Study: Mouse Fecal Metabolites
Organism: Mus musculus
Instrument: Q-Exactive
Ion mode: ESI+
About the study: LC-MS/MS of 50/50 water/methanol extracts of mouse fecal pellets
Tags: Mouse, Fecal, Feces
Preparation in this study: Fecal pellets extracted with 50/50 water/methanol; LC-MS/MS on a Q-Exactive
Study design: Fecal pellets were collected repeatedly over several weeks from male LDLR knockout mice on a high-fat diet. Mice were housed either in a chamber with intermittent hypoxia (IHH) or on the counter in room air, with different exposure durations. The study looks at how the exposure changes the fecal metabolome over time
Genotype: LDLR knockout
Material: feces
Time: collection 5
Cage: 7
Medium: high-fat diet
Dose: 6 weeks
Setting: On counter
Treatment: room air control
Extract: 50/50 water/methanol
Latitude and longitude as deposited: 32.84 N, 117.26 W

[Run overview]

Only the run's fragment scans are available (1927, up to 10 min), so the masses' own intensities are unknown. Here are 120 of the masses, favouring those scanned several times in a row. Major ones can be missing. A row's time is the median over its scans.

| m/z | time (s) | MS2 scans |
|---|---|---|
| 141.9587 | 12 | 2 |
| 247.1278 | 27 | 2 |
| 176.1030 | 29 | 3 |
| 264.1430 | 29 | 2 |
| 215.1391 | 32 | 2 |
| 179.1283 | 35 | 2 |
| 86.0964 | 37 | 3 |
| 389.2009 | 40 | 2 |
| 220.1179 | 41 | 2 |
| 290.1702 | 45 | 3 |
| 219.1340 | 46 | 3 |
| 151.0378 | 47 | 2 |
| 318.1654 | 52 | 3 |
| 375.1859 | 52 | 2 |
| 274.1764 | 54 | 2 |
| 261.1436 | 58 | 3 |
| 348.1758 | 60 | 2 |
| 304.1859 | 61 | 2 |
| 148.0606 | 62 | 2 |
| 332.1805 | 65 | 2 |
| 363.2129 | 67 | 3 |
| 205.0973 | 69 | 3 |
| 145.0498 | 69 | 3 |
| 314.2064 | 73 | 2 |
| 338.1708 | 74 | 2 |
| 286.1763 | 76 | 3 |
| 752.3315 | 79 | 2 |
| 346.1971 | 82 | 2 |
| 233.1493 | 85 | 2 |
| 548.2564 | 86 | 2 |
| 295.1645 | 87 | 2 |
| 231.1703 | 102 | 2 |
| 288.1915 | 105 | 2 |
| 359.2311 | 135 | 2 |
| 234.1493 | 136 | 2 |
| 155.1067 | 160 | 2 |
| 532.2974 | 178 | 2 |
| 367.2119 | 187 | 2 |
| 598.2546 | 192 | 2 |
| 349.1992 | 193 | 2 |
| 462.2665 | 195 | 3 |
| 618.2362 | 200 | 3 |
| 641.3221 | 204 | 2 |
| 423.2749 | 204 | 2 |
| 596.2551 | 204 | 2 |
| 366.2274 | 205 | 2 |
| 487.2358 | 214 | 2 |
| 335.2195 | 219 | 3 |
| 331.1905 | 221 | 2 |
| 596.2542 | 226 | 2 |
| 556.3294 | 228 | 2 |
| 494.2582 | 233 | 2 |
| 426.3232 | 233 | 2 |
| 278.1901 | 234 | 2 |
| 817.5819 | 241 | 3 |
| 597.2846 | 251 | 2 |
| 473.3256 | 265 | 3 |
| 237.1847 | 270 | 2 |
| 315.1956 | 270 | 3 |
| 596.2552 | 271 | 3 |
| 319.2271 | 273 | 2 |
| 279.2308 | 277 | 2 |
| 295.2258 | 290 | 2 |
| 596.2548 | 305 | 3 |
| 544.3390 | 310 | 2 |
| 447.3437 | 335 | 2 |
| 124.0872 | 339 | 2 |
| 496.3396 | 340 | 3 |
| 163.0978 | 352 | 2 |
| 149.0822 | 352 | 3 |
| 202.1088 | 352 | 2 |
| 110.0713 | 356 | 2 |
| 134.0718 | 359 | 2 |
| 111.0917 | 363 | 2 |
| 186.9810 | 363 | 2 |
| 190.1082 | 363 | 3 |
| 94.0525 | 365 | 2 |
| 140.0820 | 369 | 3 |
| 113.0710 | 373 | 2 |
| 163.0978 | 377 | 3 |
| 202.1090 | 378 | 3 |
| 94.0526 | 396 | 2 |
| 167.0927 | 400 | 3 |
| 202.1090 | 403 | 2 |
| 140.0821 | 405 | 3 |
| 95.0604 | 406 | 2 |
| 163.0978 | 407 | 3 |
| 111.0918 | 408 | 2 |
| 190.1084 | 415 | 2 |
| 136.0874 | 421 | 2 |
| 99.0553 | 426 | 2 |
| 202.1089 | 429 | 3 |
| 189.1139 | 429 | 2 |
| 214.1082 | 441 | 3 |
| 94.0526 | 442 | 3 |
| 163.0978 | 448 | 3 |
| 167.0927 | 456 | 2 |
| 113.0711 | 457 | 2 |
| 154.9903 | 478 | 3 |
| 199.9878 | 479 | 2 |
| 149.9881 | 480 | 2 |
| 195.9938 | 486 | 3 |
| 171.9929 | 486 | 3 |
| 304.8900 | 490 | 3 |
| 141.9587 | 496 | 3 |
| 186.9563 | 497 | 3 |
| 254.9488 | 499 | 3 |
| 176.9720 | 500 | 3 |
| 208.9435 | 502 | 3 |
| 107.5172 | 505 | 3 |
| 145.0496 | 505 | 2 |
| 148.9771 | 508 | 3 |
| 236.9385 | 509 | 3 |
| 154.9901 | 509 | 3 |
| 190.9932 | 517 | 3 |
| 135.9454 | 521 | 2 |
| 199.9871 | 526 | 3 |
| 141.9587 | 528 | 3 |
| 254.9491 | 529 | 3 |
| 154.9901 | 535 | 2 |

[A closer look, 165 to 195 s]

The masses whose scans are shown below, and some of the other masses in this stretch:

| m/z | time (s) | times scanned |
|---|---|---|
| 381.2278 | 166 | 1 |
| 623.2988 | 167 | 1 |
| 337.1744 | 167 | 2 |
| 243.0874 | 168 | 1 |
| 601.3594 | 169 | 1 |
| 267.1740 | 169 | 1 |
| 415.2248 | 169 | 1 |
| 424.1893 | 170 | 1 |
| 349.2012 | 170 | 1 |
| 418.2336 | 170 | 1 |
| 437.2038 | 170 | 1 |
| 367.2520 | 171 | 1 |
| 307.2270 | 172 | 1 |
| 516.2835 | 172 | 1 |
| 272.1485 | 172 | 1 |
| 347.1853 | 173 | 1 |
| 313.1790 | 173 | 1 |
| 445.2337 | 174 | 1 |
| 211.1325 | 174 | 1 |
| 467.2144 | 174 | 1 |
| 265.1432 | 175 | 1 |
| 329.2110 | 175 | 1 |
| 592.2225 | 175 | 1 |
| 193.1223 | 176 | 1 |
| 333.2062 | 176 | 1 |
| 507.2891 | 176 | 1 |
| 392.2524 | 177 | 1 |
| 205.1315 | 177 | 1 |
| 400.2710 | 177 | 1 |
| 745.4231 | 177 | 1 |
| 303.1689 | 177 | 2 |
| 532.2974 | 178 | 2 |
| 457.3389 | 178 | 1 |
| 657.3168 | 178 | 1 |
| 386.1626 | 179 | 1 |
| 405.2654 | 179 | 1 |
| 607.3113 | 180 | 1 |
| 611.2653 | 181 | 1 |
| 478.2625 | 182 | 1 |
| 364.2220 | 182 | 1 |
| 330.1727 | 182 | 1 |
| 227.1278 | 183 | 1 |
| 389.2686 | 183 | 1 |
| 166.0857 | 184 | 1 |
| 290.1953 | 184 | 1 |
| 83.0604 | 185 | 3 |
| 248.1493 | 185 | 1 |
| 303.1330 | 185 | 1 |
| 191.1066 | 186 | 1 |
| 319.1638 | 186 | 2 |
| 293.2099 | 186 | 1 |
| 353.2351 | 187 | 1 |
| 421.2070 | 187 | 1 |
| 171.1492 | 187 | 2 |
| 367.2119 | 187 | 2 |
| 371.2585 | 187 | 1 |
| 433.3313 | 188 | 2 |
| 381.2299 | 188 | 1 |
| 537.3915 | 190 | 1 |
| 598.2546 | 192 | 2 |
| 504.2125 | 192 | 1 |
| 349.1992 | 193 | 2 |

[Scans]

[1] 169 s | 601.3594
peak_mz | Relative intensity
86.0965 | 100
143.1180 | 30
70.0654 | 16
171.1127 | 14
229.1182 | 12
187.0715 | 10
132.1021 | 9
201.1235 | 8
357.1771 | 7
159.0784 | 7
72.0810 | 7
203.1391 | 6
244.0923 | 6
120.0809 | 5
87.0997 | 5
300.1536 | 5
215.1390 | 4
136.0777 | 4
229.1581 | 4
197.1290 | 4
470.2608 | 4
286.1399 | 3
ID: Fragments: 171.1127 C8H15N2O2+, 143.1180 C7H15N2O+, 86.0965 C5H12N+, 70.0654 C4H8N+. Likely formula C27H48N6O9 ([M+H]+, ion C27H49N6O9+). Estimated probability 0.77.

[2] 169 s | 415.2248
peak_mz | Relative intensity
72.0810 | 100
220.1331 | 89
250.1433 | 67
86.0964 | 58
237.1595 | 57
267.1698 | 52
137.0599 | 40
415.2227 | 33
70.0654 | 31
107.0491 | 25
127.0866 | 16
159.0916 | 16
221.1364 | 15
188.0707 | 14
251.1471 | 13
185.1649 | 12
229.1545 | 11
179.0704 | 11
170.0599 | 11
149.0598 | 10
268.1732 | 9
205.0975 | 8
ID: Likely formula C23H30N2O5 ([M+H]+, ion C23H31N2O5+). This scan alone may not settle the call. Estimated probability 0.79.
Structure candidates for C23H30N2O5 [M+H]+, most likely first:
  COc1cc(CCC(=O)NCCCCNC(=O)CCc2ccc(O)cc2)ccc1O (in silico): 15%
  something else: 85%

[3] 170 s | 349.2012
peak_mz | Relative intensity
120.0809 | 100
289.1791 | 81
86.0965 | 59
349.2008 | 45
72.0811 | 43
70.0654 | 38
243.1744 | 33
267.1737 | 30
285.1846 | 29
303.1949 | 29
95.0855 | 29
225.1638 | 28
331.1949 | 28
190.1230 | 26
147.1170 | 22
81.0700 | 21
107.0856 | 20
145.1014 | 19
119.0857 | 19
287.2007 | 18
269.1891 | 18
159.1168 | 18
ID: Mass differences fit CH2O2 to 303.1949, C2H4O2 to 289.1791, CH2O2 + H2O to 285.1846. Small ions: 120.0809 C8H10N+, 95.0855 C7H11+, 86.0965 C5H12N+, 72.0811 C4H10N+, 70.0654 C4H8N+. Often a marker: 120.0809 (phenylalanine immonium), 86.0965 (leucine or isoleucine immonium), 70.0654 (proline immonium); isomers are possible.

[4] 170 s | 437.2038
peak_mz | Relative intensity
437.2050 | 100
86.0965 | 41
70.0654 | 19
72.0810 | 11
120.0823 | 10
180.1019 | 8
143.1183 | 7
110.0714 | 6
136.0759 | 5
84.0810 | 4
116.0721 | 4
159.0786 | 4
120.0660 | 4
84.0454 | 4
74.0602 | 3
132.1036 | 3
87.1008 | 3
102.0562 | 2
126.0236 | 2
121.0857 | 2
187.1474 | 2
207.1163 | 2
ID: Elutes with scan 2, and the two masses fit one molecule, C23H30N2O5, as [M+H]+ there and [M+Na]+ here. So this ion is probably C23H30N2NaO5+.

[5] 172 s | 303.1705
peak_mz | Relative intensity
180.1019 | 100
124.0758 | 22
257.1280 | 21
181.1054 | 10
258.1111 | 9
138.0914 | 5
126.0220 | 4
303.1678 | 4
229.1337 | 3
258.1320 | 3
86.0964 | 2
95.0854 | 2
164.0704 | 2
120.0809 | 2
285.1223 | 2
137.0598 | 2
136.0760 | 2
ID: Mass differences fit C2H6O to 257.1280. Assigned ions: 258.1111 C15H16NO3+, 257.1280 C15H17N2O2+, 180.1019 C10H14NO2+, 124.0758 C7H10NO+. Tentative composition C17H23N2O3+. Estimated probability 0.53.

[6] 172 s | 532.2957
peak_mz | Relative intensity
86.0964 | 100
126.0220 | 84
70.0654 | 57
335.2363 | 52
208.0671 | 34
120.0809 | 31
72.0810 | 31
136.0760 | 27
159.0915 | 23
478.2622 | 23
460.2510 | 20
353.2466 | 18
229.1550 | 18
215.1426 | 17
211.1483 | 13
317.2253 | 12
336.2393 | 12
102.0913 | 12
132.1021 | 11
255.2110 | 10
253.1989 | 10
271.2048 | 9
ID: Mass differences fit 3 H2O to 478.2622. Likely formula C26H45NO8S ([M+H]+, ion C26H46NO8S+). Estimated probability 0.87. Likely class: Steroids and steroid derivatives. This scan alone may not settle the call.
Structure candidates for C26H45NO8S [M+H]+, most likely first:
  CC(CCC(=O)NCCS(=O)(=O)O)C1CCC2(O)C3C(O)CC4CC(O)CC(O)C4(C)C3CCC12C: 4%
  CC(CCC(=O)NCCS(=O)(=O)O)C1CCC2C3C(O)C(O)C4CC(O)CCC4(C)C3CC(O)C12C (in silico): 3%
  CC(CCC(=O)NCCS(=O)(=O)O)C1C(O)CC2C3C(O)C(O)C4CC(O)CCC4(C)C3CCC21C (in silico): 3%
  something else: 90%

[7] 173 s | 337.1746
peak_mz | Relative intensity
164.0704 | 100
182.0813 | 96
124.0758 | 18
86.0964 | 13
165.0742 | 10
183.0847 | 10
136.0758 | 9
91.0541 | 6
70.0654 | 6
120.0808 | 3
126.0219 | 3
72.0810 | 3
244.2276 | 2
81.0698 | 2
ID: Likely formula C17H24N2O5 ([M+H]+, ion C17H25N2O5+). This scan alone may not settle the call. Estimated probability 0.78.

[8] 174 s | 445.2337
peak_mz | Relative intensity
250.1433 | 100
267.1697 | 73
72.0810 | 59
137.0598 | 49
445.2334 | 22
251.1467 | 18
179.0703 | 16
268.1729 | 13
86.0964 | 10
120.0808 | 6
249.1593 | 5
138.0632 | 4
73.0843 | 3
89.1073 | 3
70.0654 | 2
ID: Peaks explained: 267.1697 C14H23N2O3+, 250.1433 C14H20NO3+, 72.0810 C4H10N+. Tentatively JBIR-94, COc1cc(CCC(=O)NCCCCNC(=O)CCc2ccc(O)c(OC)c2)ccc1O (C24H32N2O6, [M+H]+). Estimated probability 0.70. Likely class: Phenols.
Structure candidates for C24H32N2O6 [M+H]+, most likely first:
  JBIR-94, COc1cc(CCC(=O)NCCCCNC(=O)CCc2ccc(O)c(OC)c2)ccc1O: 70%
  something else: 30%

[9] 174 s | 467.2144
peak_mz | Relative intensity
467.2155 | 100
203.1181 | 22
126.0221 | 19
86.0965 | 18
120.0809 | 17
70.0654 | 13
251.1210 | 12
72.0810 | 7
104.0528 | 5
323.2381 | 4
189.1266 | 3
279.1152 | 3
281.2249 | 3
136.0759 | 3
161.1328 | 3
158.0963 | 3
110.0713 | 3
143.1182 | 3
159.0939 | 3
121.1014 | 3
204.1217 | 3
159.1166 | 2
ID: Comes out with scan 8, and the two masses fit one molecule, C24H32N2O6, as [M+H]+ there and [M+Na]+ here. Tentatively JBIR-94, COc1cc(CCC(=O)NCCCCNC(=O)CCc2ccc(O)c(OC)c2)ccc1O (C24H32N2O6, [M+Na]+). This ion alone may not settle the call. Estimated probability 0.51.

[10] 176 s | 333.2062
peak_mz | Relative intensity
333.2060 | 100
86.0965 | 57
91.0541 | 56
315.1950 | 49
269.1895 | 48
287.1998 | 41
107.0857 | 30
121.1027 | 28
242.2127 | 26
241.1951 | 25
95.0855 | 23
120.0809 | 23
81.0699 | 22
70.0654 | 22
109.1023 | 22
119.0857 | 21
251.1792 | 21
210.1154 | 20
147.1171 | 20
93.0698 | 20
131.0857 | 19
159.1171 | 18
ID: Mass differences fit H2O to 315.1950, CH2O2 to 287.1998, CH2O2 + H2O to 269.1895. Small ions: 120.0809 C8H10N+, 107.0857 C8H11+, 95.0855 C7H11+, 91.0541 C7H7+, 86.0965 C5H12N+. Often a marker: 120.0809 (phenylalanine immonium), 91.0541 (benzyl or tropylium), 86.0965 (leucine or isoleucine immonium); isomers are possible.

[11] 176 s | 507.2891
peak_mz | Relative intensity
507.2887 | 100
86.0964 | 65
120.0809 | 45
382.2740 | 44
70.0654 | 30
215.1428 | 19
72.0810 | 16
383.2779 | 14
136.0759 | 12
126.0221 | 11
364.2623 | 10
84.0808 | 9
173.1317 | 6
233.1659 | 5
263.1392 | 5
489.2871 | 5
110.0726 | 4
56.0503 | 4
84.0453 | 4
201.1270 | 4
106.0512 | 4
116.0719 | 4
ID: Small ions: 120.0809 C8H10N+, 86.0964 C5H12N+, 84.0808 C5H10N+, 72.0810 C4H10N+, 70.0654 C4H8N+. Often a marker: 120.0809 (phenylalanine immonium), 86.0964 (leucine or isoleucine immonium), 70.0654 (proline immonium); isomers are possible. Ranked ion formulas (unconfirmed): C27H43N2O5S+ 0.22.

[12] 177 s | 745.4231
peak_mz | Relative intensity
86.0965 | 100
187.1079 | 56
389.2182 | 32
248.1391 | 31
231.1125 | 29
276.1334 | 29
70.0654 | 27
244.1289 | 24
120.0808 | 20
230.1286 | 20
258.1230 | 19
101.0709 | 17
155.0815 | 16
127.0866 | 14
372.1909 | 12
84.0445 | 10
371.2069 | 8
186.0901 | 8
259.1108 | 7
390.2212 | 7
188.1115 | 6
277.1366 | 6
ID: Peaks explained: 248.1391 C13H18N3O2+, 187.1079 C8H15N2O3+, 86.0965 C5H12N+. Tentative composition C36H57N8O9+. Estimated probability 0.69. Likely class: Polypeptides.

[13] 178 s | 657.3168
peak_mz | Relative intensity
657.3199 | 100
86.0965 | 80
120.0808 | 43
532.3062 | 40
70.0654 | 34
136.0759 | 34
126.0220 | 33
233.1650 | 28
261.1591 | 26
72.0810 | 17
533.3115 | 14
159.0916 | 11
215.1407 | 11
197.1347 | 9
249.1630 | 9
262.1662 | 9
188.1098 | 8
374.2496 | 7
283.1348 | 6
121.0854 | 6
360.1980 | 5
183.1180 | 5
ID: Small ions: 159.0916 C10H11N2+, 120.0808 C8H10N+, 86.0965 C5H12N+, 72.0810 C4H10N+, 70.0654 C4H8N+. Often a marker: 120.0808 (phenylalanine immonium), 86.0965 (leucine or isoleucine immonium), 70.0654 (proline immonium); isomers are possible.

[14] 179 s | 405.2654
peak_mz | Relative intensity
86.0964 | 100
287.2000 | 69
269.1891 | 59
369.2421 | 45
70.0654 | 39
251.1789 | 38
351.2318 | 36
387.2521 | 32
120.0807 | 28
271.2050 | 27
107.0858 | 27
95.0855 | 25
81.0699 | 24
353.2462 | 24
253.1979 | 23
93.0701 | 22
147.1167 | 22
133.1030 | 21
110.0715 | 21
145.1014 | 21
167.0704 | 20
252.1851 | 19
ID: Small ions: 120.0807 C8H10N+, 107.0858 C8H11+, 95.0855 C7H11+, 86.0964 C5H12N+, 70.0654 C4H8N+. Often a marker: 120.0807 (phenylalanine immonium), 86.0964 (leucine or isoleucine immonium), 70.0654 (proline immonium); isomers are possible.

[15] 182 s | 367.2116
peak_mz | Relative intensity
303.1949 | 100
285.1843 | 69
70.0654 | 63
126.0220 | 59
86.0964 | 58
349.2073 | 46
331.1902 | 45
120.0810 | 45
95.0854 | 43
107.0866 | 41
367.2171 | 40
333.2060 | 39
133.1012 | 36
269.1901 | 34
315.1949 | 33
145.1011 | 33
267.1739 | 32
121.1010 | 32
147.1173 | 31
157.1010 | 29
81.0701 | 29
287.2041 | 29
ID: Mass differences fit 2 H2O to 331.1902, CH2O2 + H2O to 303.1949. Small ions: 120.0810 C8H10N+, 107.0866 C8H11+, 95.0854 C7H11+, 86.0964 C5H12N+, 70.0654 C4H8N+. Often a marker: 120.0810 (phenylalanine immonium), 86.0964 (leucine or isoleucine immonium), 70.0654 (proline immonium); isomers are possible. Ranked ion formulas (unconfirmed): C21H27N4O2+ 0.09.

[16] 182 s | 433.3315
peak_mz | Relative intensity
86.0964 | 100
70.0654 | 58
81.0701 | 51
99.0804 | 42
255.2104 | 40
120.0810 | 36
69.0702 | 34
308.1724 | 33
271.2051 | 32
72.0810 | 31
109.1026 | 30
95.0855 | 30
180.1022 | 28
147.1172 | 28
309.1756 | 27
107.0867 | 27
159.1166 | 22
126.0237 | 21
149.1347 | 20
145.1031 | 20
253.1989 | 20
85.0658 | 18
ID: Small ions: 120.0810 C8H10N+, 86.0964 C5H12N+, 81.0701 C6H9+, 70.0654 C4H8N+, 69.0702 C5H9+. Often a marker: 120.0810 (phenylalanine immonium), 86.0964 (leucine or isoleucine immonium), 70.0654 (proline immonium); isomers are possible.

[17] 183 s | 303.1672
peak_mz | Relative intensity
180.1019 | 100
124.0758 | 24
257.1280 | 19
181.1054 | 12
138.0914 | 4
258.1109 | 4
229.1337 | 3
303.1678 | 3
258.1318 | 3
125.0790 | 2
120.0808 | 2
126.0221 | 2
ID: Tentative composition C12H23N4O5+. May be an in-source fragment. Estimated probability 0.87.

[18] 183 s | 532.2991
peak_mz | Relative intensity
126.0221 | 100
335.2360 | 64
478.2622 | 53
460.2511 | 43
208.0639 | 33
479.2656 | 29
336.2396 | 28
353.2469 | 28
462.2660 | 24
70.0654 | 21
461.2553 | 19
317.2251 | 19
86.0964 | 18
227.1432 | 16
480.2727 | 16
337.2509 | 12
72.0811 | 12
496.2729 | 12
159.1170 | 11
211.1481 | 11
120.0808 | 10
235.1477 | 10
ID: Small ions: 159.1170 C12H15+, 120.0808 C8H10N+, 86.0964 C5H12N+, 72.0811 C4H10N+, 70.0654 C4H8N+. Often a marker: 86.0964 (leucine or isoleucine immonium), 70.0654 (proline immonium); isomers are possible.

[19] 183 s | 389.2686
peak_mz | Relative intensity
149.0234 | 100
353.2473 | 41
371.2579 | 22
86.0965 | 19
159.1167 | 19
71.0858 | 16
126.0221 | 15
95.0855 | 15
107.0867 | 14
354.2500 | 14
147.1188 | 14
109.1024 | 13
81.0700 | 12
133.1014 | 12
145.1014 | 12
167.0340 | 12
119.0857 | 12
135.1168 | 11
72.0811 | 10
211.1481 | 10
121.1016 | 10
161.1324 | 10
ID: Mass differences fit H2O to 371.2579, 2 H2O to 353.2473. Small ions: 159.1167 C12H15+, 107.0867 C8H11+, 95.0855 C7H11+, 86.0965 C5H12N+, 71.0858 C5H11+. Often a marker: 86.0965 (leucine or isoleucine immonium); isomers are possible.

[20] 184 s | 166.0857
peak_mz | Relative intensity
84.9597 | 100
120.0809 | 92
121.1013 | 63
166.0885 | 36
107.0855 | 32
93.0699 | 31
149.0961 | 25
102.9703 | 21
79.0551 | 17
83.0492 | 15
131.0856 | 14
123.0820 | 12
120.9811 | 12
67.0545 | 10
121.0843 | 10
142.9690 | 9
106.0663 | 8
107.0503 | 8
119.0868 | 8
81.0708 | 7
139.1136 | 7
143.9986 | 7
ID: Mass differences fit CH2O2 to 120.0809. Assigned product ions: 120.0809 C8H10N+, 107.0855 C8H11+, 93.0699 C7H9+, 79.0551 C6H7+. Likely formula C9H11NO2 ([M+H]+, ion C9H12NO2+). Much of the strong signal is not assigned to this ion.

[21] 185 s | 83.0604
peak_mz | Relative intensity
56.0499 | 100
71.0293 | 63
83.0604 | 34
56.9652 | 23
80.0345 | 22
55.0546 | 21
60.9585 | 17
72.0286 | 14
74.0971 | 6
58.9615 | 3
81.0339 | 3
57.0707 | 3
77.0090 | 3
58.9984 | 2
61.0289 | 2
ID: Mass differences fit HCN to 56.0499. Ion formula C4H7N2+; adduct and structure open. This scan alone may not settle the call.

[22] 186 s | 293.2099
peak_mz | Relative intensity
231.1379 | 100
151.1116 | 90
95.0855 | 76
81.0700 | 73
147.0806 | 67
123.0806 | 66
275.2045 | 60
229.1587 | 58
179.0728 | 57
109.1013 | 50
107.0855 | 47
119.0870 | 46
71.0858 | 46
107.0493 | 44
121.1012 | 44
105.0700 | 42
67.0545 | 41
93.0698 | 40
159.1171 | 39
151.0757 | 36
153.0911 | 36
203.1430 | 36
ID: Small ions: 109.1013 C8H13+, 107.0855 C8H11+, 95.0855 C7H11+, 81.0700 C6H9+, 71.0858 C5H11+.

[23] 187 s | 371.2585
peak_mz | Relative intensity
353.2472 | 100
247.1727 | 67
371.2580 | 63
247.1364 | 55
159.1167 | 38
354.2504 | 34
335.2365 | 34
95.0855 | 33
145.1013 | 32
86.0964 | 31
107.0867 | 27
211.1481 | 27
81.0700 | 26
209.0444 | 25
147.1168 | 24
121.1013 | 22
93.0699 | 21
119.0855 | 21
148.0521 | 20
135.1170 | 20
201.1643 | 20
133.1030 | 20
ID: Mass differences fit H2O to 353.2472, 2 H2O to 335.2365. Small ions: 159.1167 C12H15+, 145.1013 C11H13+, 107.0867 C8H11+, 95.0855 C7H11+, 86.0964 C5H12N+. Often a marker: 86.0964 (leucine or isoleucine immonium); isomers are possible.

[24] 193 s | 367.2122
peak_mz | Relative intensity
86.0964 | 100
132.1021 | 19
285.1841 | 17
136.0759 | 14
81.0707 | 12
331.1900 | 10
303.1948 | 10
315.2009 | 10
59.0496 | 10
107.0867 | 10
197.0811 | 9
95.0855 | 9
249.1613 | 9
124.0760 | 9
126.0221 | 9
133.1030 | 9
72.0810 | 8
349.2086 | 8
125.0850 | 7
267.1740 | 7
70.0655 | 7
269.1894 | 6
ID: Mass differences fit 2 H2O to 331.1900, CH2O2 + H2O to 303.1948. Small ions: 107.0867 C8H11+, 95.0855 C7H11+, 86.0964 C5H12N+, 81.0707 C6H9+, 59.0496 C3H7O+. Often a marker: 86.0964 (leucine or isoleucine immonium); isomers are possible. Ranked ion formulas (unconfirmed): C21H27N4O2+ 0.33.

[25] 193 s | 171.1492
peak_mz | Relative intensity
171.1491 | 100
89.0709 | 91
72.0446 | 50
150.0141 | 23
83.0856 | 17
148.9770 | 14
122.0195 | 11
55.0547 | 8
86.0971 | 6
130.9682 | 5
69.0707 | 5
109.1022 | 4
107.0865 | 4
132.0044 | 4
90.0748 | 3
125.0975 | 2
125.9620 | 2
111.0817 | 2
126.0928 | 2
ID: Peaks explained: 89.0709 C3H9N2O+, 83.0856 C6H11+, 72.0446 C3H6NO+, 55.0547 C4H7+. Tentatively 3-Cyclohexyl-1,1-dimethylurea, CN(C)C(=O)NC1CCCCC1 (C9H18N2O, [M+H]+). Estimated probability 0.63. Likely class: Organic carbonic acids and derivatives.
Structure candidates for C9H18N2O [M+H]+, most likely first:
  3-Cyclohexyl-1,1-dimethylurea, CN(C)C(=O)NC1CCCCC1: 63%
  something else: 37%

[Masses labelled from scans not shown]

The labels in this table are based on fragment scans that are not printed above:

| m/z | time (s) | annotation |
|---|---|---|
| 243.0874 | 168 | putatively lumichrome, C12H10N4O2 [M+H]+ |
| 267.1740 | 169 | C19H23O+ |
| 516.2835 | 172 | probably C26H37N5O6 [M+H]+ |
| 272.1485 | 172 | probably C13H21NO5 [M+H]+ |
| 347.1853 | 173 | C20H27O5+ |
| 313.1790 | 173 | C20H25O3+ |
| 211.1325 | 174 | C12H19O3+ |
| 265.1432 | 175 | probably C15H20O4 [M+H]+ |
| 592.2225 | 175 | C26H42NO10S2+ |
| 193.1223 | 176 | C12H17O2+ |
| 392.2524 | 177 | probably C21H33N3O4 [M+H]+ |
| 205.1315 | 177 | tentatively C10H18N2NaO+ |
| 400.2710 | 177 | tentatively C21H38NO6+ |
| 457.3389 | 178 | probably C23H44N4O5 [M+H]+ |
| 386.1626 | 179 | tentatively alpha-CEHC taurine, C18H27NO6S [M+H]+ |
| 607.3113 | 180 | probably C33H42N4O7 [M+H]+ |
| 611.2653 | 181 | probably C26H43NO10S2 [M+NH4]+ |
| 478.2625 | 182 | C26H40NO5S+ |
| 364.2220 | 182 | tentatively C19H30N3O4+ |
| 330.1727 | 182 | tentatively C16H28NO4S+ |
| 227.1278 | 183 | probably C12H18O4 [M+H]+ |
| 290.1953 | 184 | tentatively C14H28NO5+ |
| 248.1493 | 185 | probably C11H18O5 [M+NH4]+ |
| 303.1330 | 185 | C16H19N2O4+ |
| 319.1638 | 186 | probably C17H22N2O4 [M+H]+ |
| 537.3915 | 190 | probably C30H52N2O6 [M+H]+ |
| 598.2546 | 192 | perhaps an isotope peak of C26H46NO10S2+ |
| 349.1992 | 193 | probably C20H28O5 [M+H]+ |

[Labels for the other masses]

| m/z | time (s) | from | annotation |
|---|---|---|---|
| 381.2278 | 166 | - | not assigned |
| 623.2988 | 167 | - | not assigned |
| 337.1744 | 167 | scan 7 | probably C17H24N2O5 [M+H]+ |
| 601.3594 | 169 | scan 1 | probably C27H48N6O9 [M+H]+ |
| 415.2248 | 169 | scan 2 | probably C23H30N2O5 [M+H]+ |
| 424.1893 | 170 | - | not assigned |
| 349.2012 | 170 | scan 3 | not assigned |
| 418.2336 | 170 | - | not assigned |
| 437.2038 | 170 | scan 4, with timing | probably [M+Na]+ of the molecule that gives 415.2248 (C23H30N2O5) |
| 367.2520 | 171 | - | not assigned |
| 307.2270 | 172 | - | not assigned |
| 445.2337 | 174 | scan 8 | tentatively JBIR-94, C24H32N2O6 [M+H]+ |
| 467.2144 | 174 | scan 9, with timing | probably [M+Na]+ of the molecule that gives 445.2337 (tentatively JBIR-94) |
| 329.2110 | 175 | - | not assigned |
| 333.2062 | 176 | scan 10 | not assigned |
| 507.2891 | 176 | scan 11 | not assigned |
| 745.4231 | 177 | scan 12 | tentatively C36H57N8O9+ |
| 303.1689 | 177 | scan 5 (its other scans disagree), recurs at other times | tentatively C17H23N2O3+ (perhaps background, or a peak's tail) |
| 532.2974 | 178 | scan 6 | probably C26H45NO8S [M+H]+ |
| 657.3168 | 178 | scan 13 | not assigned |
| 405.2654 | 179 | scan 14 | not assigned |
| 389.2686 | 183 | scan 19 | not assigned |
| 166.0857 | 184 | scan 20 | probably C9H11NO2 [M+H]+ (the spectrum may be mixed) |
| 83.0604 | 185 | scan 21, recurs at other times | probably C4H7N2+ (perhaps background, or a peak's tail) |
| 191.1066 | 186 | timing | probably [M+H-2H2O]+ of the molecule that gives 227.1278 (C12H18O4) |
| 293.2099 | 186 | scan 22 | not assigned |
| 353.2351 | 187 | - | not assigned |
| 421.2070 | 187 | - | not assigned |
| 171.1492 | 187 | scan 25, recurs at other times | tentatively 3-Cyclohexyl-1,1-dimethylurea, C9H18N2O [M+H]+ (perhaps background, or a peak's tail) |
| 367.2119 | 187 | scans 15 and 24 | not assigned |
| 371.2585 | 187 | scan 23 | not assigned |
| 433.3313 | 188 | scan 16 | not assigned |
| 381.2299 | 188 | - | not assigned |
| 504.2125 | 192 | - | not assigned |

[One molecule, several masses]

- At 169 s, 2 masses probably come from one molecule, C23H30N2O5: 415.2248 [M+H]+ and 437.2038 [M+Na]+.
- At 174 s, 2 masses probably come from one molecule, tentatively JBIR-94 (C24H32N2O6): 445.2337 [M+H]+ and 467.2144 [M+Na]+.
- At 183 s, 2 masses probably come from one molecule, C12H18O4: 227.1278 [M+H]+ and 191.1066 [M+H-2H2O]+.